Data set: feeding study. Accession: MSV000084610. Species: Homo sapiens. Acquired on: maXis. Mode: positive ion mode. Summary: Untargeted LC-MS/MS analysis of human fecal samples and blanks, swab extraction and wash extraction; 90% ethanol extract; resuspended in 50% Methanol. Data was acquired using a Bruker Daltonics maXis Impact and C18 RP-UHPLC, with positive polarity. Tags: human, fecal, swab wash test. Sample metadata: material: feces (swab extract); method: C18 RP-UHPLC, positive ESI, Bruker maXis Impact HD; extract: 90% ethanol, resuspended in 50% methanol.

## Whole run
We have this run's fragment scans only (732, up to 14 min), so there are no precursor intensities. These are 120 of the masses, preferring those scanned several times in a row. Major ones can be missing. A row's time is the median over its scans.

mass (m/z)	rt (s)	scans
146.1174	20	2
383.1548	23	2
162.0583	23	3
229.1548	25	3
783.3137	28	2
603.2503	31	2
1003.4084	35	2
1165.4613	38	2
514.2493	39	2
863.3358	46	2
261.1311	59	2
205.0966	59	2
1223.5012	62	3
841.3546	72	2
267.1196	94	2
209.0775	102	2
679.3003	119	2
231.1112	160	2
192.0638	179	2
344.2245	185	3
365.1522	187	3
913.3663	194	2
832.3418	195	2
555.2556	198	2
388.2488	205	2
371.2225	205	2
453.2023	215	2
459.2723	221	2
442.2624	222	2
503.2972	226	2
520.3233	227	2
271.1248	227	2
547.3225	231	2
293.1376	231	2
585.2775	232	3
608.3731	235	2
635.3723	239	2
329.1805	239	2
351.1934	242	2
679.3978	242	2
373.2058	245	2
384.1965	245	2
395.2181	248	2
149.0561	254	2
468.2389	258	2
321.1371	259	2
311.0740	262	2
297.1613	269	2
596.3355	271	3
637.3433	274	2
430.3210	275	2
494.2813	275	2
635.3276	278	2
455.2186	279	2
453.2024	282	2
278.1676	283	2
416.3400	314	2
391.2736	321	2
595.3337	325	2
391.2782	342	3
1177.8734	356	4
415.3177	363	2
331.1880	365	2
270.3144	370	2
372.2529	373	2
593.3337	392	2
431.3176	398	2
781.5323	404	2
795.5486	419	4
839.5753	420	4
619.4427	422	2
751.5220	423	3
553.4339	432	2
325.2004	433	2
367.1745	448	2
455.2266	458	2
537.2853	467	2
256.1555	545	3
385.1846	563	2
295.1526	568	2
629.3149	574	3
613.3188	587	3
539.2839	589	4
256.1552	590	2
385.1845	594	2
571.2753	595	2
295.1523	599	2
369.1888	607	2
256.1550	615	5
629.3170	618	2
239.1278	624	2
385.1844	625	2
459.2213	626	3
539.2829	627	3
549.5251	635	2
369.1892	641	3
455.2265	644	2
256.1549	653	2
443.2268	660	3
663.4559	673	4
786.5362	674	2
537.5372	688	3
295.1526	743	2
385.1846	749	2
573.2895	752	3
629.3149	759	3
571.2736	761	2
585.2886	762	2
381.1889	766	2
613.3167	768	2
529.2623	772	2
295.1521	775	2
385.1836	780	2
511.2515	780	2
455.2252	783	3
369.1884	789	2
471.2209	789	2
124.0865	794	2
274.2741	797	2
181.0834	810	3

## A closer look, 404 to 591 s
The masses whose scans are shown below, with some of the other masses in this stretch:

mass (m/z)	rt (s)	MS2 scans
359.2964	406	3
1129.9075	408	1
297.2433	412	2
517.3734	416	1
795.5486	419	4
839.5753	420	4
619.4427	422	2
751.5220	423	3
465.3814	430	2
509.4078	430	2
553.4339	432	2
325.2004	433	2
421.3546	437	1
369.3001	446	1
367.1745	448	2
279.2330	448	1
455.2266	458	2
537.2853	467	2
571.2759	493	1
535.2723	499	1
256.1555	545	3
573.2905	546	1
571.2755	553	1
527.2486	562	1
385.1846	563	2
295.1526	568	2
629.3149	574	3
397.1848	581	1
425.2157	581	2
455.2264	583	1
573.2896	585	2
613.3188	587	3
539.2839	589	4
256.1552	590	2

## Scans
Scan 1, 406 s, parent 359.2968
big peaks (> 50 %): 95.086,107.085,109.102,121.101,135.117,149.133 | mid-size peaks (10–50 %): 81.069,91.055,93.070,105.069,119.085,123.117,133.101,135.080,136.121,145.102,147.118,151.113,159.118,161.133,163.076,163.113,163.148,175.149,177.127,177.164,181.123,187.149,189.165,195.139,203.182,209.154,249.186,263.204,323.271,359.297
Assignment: Likely Lithocholic acid, CC(CCC(=O)O)C1CCC2C3CCC4CC(O)CCC4(C)C3CCC12C or a close isomer (C24H40O3, [M+H-H2O]+). Class: Steroids and steroid derivatives.
Peak assignments: m/z 359.297 C24H39O2+ (precursor); m/z 323.271 C24H35+ loss of 2 H2O; m/z 249.186 C16H25O2+; m/z 209.154 C13H21O2+; m/z 195.139 C12H19O2+; m/z 189.165 C14H21+; m/z 187.149 C14H19+; m/z 181.123 C11H17O2+; m/z 177.164 C13H21+; m/z 177.127 C12H17O+; m/z 175.149 C13H19+; m/z 163.148 C12H19+; m/z 163.076 C10H11O2+; m/z 161.133 C12H17+; m/z 159.118 C12H15+; m/z 151.113 C10H15O+; m/z 149.133 C11H17+; m/z 147.118 C11H15+; m/z 145.102 C11H13+; m/z 135.117 C10H15+; m/z 135.080 C9H11O+; m/z 133.101 C10H13+; m/z 123.117 C9H15+; m/z 121.101 C9H13+; m/z 119.085 C9H11+; m/z 109.102 C8H13+; m/z 107.085 C8H11+; m/z 105.069 C8H9+; m/z 95.086 C7H11+; m/z 93.070 C7H9+; m/z 91.055 C7H7+; m/z 81.069 C6H9+
Candidates for C24H40O3 [M+H-H2O]+, with the chance of each: Lithocholic acid, CC(CCC(=O)O)C1CCC2C3CCC4CC(O)CCC4(C)C3CCC12C: 47%; CC(CCC(=O)O)C1CCC2C3CCC4CCCC(O)C4(C)C3CCC12C: 4%; 7alpha-Hydroxy-5beta-cholan-24-oic Acid, CC(CCC(=O)O)C1CCC2C3C(O)CC4CCCCC4(C)C3CCC12C: 3%; something else: 46%

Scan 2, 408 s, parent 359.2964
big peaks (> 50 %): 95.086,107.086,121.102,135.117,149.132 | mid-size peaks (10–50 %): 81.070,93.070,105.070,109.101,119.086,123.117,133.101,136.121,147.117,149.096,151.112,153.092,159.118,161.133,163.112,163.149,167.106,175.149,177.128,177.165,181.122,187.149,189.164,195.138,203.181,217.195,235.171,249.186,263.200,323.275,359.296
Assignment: Likely Lithocholic acid, CC(CCC(=O)O)C1CCC2C3CCC4CC(O)CCC4(C)C3CCC12C or a close isomer (C24H40O3, [M+H-H2O]+). Class: Steroids and steroid derivatives.
Peak assignments: m/z 359.296 C24H39O2+ (precursor); m/z 323.275 C24H35+ loss of 2 H2O; m/z 263.200 C17H27O2+ loss of C7H12; m/z 249.186 C16H25O2+; m/z 235.171 C15H23O2+; m/z 217.195 C16H25+; m/z 203.181 C15H23+; m/z 195.138 C12H19O2+; m/z 189.164 C14H21+; m/z 187.149 C14H19+; m/z 181.122 C11H17O2+; m/z 177.165 C13H21+; m/z 177.128 C12H17O+; m/z 175.149 C13H19+; m/z 167.106 C10H15O2+; m/z 163.149 C12H19+; m/z 163.112 C11H15O+; m/z 161.133 C12H17+; m/z 159.118 C12H15+; m/z 153.092 C9H13O2+; m/z 151.112 C10H15O+; m/z 149.132 C11H17+; m/z 149.096 C10H13O+; m/z 147.117 C11H15+; m/z 135.117 C10H15+; m/z 133.101 C10H13+; m/z 123.117 C9H15+; m/z 121.102 C9H13+; m/z 119.086 C9H11+; m/z 109.101 C8H13+; m/z 107.086 C8H11+; m/z 105.070 C8H9+; m/z 95.086 C7H11+; m/z 93.070 C7H9+; m/z 81.070 C6H9+
Candidates for C24H40O3 [M+H-H2O]+, with the chance of each: Lithocholic acid, CC(CCC(=O)O)C1CCC2C3CCC4CC(O)CCC4(C)C3CCC12C: 48%; CC(CCC(=O)O)C1CCC2C3CCC4CCCC(O)C4(C)C3CCC12C: 4%; 7alpha-Hydroxy-5beta-cholan-24-oic Acid, CC(CCC(=O)O)C1CCC2C3C(O)CC4CCCCC4(C)C3CCC12C: 3%; something else: 45%

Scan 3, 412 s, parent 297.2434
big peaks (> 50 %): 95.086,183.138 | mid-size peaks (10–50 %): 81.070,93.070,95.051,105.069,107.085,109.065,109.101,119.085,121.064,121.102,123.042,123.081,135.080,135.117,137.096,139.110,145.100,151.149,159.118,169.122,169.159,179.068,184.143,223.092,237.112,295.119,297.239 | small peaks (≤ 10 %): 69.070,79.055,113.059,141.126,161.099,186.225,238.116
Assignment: Ion formula probably C18H33O3+. A better scan would help confirm this.
Peak assignments: m/z 297.239 C18H33O3+ (precursor); m/z 183.138 C11H19O2+; m/z 169.159 C11H21O+; m/z 169.122 C10H17O2+; m/z 159.118 C12H15+; m/z 151.149 C11H19+; m/z 145.100 C11H13+; m/z 141.126 C9H17O+; m/z 139.110 C9H15O+; m/z 137.096 C9H13O+; m/z 135.117 C10H15+; m/z 135.080 C9H11O+; m/z 121.102 C9H13+; m/z 121.064 C8H9O+; m/z 119.085 C9H11+; m/z 113.059 C6H9O2+; m/z 109.101 C8H13+; m/z 109.065 C7H9O+; m/z 107.085 C8H11+; m/z 105.069 C8H9+; m/z 95.086 C7H11+; m/z 93.070 C7H9+; m/z 81.070 C6H9+; m/z 79.055 C6H7+; m/z 69.070 C5H9+

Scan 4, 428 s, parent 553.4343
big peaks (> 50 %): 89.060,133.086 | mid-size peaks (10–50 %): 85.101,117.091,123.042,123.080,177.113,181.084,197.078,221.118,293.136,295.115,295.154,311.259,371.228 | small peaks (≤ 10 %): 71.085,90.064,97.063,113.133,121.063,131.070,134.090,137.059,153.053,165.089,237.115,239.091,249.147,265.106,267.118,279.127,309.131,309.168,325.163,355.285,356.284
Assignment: Ion C29H61O9+, likely [M+H]+ of C29H60O9; structure open. Class: Organooxygen compounds. A better scan would help confirm this.
Peak assignments: m/z 371.228 C16H35O9+; m/z 249.147 C15H21O3+; m/z 221.118 C13H17O3+; m/z 197.078 C10H13O4+; m/z 181.084 C10H13O3+; m/z 177.113 C8H17O4+; m/z 165.089 C10H13O2+; m/z 153.053 C8H9O3+; m/z 137.059 C8H9O2+; m/z 133.086 C6H13O3+; m/z 131.070 C6H11O3+; m/z 121.063 C8H9O+; m/z 117.091 C6H13O2+; m/z 113.133 C8H17+; m/z 97.063 C6H9O+; m/z 89.060 C4H9O2+; m/z 85.101 C6H13+; m/z 71.085 C5H11+
Candidates for C29H60O9 [M+H]+, with the chance of each: CCCCCCCCCCCCCOCCOCCOCCOCCOCCOCCOCCOCCO: 23%; something else: 77%

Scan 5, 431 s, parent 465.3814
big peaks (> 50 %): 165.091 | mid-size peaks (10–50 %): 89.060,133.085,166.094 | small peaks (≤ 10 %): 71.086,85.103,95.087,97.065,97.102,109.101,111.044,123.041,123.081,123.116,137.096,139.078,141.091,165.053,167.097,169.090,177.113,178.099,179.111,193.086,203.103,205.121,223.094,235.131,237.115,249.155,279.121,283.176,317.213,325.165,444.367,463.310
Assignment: Ion C25H53O7+, likely [M+H]+ of C25H52O7; structure open.
Peak assignments: m/z 205.121 C13H17O2+; m/z 165.091 C10H13O2+; m/z 137.096 C9H13O+; m/z 109.101 C8H13+
Candidates for C25H52O7 [M+H]+, with the chance of each: CCCCCCCCCCCCCOCCOCCOCCOCCOCCOCCO: 48%; CC(C)CCCCCCCCCCOCCOCCOCCOCCOCCOCCO: 4%; something else: 48%

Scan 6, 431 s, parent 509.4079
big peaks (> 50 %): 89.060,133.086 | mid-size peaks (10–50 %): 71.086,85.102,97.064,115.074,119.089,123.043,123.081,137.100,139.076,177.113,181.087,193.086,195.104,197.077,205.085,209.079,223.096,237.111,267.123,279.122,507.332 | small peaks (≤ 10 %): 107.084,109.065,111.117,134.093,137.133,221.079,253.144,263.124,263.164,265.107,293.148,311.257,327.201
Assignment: Ion C27H57O8+, likely [M+H]+ of C27H56O8; structure open. A better scan would help confirm this.
Peak assignments: m/z 327.201 C14H31O8+; m/z 263.164 C16H23O3+; m/z 253.144 C14H21O4+; m/z 193.086 C11H13O3+; m/z 181.087 C10H13O3+; m/z 139.076 C8H11O2+; m/z 137.133 C10H17+; m/z 115.074 C6H11O2+; m/z 111.117 C8H15+; m/z 109.065 C7H9O+; m/z 107.084 C8H11+; m/z 97.064 C6H9O+; m/z 85.102 C6H13+; m/z 71.086 C5H11+
Candidates for C27H56O8 [M+H]+, with the chance of each: CCCCCCCCCCCCCOCCOCCOCCOCCOCCOCCOCCO: 9%; CC(C)CCCCCCCCCCOCCOCCOCCOCCOCCOCCOCCO: 7%; something else: 84%

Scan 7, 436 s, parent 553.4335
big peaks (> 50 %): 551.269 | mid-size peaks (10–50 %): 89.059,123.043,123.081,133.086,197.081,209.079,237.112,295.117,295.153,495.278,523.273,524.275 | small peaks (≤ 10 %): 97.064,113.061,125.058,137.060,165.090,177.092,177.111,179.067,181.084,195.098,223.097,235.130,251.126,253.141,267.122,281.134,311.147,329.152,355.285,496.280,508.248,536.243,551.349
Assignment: Ion formula probably C29H61O9+. A better scan would help confirm this.

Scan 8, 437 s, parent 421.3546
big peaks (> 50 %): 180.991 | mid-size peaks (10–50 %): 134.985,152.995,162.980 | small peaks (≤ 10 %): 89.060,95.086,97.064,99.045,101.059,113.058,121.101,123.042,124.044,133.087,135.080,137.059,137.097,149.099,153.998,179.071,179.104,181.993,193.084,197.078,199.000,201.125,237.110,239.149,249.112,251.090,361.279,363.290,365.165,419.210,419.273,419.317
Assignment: Ion formula probably C23H49O6+. Some main peaks are unassigned, so the spectrum may be mixed.

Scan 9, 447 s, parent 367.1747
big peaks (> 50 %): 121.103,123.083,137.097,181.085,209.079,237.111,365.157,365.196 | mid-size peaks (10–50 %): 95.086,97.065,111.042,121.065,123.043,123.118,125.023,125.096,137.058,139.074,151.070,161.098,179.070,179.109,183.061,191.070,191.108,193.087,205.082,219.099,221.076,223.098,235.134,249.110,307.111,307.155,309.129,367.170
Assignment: Ion formula probably C19H27O7+. A better scan would help confirm this.
Peak assignments: m/z 367.170 C19H27O7+ (precursor); m/z 309.129 C16H21O6+ loss of C3H6O; m/z 307.155 C17H23O5+ loss of C2H4O2; m/z 249.110 C14H17O4+; m/z 237.111 C13H17O4+; m/z 235.134 C14H19O3+; m/z 223.098 C12H15O4+; m/z 219.099 C13H15O3+; m/z 209.079 C11H13O4+; m/z 193.087 C11H13O3+; m/z 191.108 C12H15O2+; m/z 191.070 C11H11O3+; m/z 181.085 C10H13O3+; m/z 179.070 C10H11O3+; m/z 139.074 C8H11O2+; m/z 137.097 C9H13O+; m/z 137.058 C8H9O2+; m/z 125.096 C8H13O+; m/z 125.023 C6H5O3+; m/z 121.065 C8H9O+; m/z 111.042 C6H7O2+; m/z 97.065 C6H9O+; m/z 95.086 C7H11+

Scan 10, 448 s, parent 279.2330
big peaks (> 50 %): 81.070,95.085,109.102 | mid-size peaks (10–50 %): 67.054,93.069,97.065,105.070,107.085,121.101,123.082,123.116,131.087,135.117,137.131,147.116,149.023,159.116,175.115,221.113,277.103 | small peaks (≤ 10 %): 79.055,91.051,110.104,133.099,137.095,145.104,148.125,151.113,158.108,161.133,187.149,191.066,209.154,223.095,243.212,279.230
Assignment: Likely the lipid FA 18:3 (C18H30O2, [M+H]+).
Peak assignments: m/z 279.230 C18H31O2+ (precursor); m/z 243.212 C18H27+ loss of 2 H2O; m/z 209.154 C13H21O2+ loss of C5H10; m/z 161.133 C12H17+; m/z 151.113 C10H15O+; m/z 147.116 C11H15+; m/z 137.131 C10H17+; m/z 137.095 C9H13O+; m/z 135.117 C10H15+; m/z 133.099 C10H13+; m/z 131.087 C10H11+; m/z 123.116 C9H15+; m/z 121.101 C9H13+; m/z 109.102 C8H13+; m/z 107.085 C8H11+; m/z 105.070 C8H9+; m/z 97.065 C6H9O+; m/z 95.085 C7H11+; m/z 93.069 C7H9+; m/z 81.070 C6H9+; m/z 79.055 C6H7+; m/z 67.054 C5H7+

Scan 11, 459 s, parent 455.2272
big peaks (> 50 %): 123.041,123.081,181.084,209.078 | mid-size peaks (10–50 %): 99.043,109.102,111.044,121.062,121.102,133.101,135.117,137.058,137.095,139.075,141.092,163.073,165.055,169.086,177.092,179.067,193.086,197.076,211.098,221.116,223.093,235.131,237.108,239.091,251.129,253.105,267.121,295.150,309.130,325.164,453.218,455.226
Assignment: Ion formula probably C21H36NaO9+. A better scan would help confirm this.
Peak assignments: m/z 309.130 C14H22NaO6+; m/z 251.129 C14H19O4+; m/z 237.108 C11H18NaO4+; m/z 223.093 C10H16NaO4+; m/z 211.098 C11H15O4+; m/z 197.076 C8H14NaO4+; m/z 193.086 C11H13O3+; m/z 179.067 C8H12NaO3+; m/z 177.092 C11H13O2+; m/z 169.086 C9H13O3+; m/z 165.055 C9H9O3+; m/z 141.092 C8H13O2+; m/z 139.075 C8H11O2+; m/z 137.095 C9H13O+; m/z 135.117 C10H15+; m/z 133.101 C10H13+; m/z 121.102 C9H13+; m/z 121.062 C6H10NaO+; m/z 111.044 C6H7O2+; m/z 109.102 C8H13+

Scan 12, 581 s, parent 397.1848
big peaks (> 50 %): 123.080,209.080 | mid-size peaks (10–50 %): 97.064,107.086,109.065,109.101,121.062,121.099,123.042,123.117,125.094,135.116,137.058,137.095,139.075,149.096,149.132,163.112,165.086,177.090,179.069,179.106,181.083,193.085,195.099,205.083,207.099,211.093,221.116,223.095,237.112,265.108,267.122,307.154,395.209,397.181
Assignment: Ion C18H30NaO8+, likely [M+Na]+ of C18H30O8; structure open. A better scan would help confirm this.
Peak assignments: m/z 211.093 C9H16NaO4+; m/z 205.083 C10H14NaO3+; m/z 193.085 C11H13O3+; m/z 179.106 C11H15O2+; m/z 165.086 C8H14NaO2+; m/z 163.112 C11H15O+; m/z 149.132 C11H17+; m/z 149.096 C10H13O+; m/z 139.075 C8H11O2+; m/z 137.095 C9H13O+; m/z 135.116 C10H15+; m/z 123.117 C9H15+; m/z 121.062 C6H10NaO+; m/z 109.101 C8H13+; m/z 109.065 C7H9O+; m/z 107.086 C8H11+; m/z 97.064 C6H9O+

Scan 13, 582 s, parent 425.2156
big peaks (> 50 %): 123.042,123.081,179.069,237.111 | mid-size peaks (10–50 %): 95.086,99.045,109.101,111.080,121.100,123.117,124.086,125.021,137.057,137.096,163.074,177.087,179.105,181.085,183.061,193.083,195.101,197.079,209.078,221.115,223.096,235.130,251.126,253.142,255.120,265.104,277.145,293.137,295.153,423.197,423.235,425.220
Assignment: Ion C20H34NaO8+, likely [M+Na]+ of C20H34O8; structure open. A better scan would help confirm this.
Peak assignments: m/z 293.137 C14H22NaO5+; m/z 265.104 C12H18NaO5+; m/z 195.101 C11H15O3+; m/z 183.061 C7H12NaO4+; m/z 177.087 C9H14NaO2+; m/z 163.074 C10H11O2+; m/z 137.096 C9H13O+; m/z 137.057 C6H10NaO2+; m/z 125.021 C4H6NaO3+; m/z 123.117 C9H15+; m/z 111.080 C7H11O+; m/z 109.101 C8H13+; m/z 99.045 C5H7O2+; m/z 95.086 C7H11+

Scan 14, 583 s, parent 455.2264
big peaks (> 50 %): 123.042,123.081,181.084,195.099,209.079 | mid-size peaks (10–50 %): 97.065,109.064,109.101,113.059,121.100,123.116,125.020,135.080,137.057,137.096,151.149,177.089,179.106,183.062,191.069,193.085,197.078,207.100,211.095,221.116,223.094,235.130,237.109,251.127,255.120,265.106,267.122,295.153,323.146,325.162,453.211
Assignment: Ion C21H36NaO9+, likely [M+Na]+ of C21H36O9; structure open. A better scan would help confirm this.
Peak assignments: m/z 323.146 C15H24NaO6+; m/z 265.106 C12H18NaO5+; m/z 183.062 C7H12NaO4+; m/z 179.106 C11H15O2+; m/z 151.149 C11H19+; m/z 137.096 C9H13O+; m/z 135.080 C9H11O+; m/z 125.020 C4H6NaO3+; m/z 109.101 C8H13+; m/z 109.064 C7H9O+; m/z 97.065 C6H9O+

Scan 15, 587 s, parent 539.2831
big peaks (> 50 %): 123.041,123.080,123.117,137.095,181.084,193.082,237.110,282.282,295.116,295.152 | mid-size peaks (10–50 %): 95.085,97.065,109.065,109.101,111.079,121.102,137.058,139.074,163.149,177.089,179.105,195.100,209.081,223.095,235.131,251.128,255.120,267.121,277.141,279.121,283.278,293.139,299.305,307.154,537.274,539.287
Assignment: Ion formula probably C26H44NaO10+. This spectrum alone may not be enough to confirm it.
Peak assignments: m/z 539.287 C26H44NaO10+ (precursor); m/z 307.154 C17H23O5+; m/z 293.139 C16H21O5+; m/z 251.128 C14H19O4+; m/z 209.081 C11H13O4+; m/z 193.082 C9H14NaO3+; m/z 163.149 C12H19+; m/z 137.095 C9H13O+; m/z 123.117 C9H15+; m/z 121.102 C9H13+; m/z 109.101 C8H13+; m/z 109.065 C7H9O+; m/z 97.065 C6H9O+; m/z 95.085 C7H11+

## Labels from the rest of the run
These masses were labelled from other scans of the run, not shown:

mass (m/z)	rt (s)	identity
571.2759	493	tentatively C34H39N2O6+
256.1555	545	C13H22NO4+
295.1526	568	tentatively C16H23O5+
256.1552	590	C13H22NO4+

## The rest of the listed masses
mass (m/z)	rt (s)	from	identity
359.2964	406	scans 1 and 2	likely Lithocholic acid or an isomer, C24H40O3 [M+H-H2O]+
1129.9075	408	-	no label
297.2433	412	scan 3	tentatively C18H33O3+
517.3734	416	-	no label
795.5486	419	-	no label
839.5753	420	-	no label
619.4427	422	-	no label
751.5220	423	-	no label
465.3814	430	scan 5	probably C25H52O7 [M+H]+
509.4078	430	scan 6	probably C27H56O8 [M+H]+
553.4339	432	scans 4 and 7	probably C29H60O9 [M+H]+
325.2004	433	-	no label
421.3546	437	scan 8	tentatively C23H49O6+ (the spectrum may be mixed)
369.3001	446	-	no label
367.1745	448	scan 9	tentatively C19H27O7+
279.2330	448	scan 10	likely FA 18:3, C18H30O2 [M+H]+
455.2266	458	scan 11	tentatively C21H36NaO9+
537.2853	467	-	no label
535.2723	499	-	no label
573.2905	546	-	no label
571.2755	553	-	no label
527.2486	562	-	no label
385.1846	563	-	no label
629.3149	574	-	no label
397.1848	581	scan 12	probably C18H30O8 [M+Na]+
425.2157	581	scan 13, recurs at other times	probably C20H34O8 [M+Na]+ (perhaps background, or a peak's tail)
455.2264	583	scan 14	probably C21H36O9 [M+Na]+
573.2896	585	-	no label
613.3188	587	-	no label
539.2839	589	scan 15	tentatively C26H44NaO10+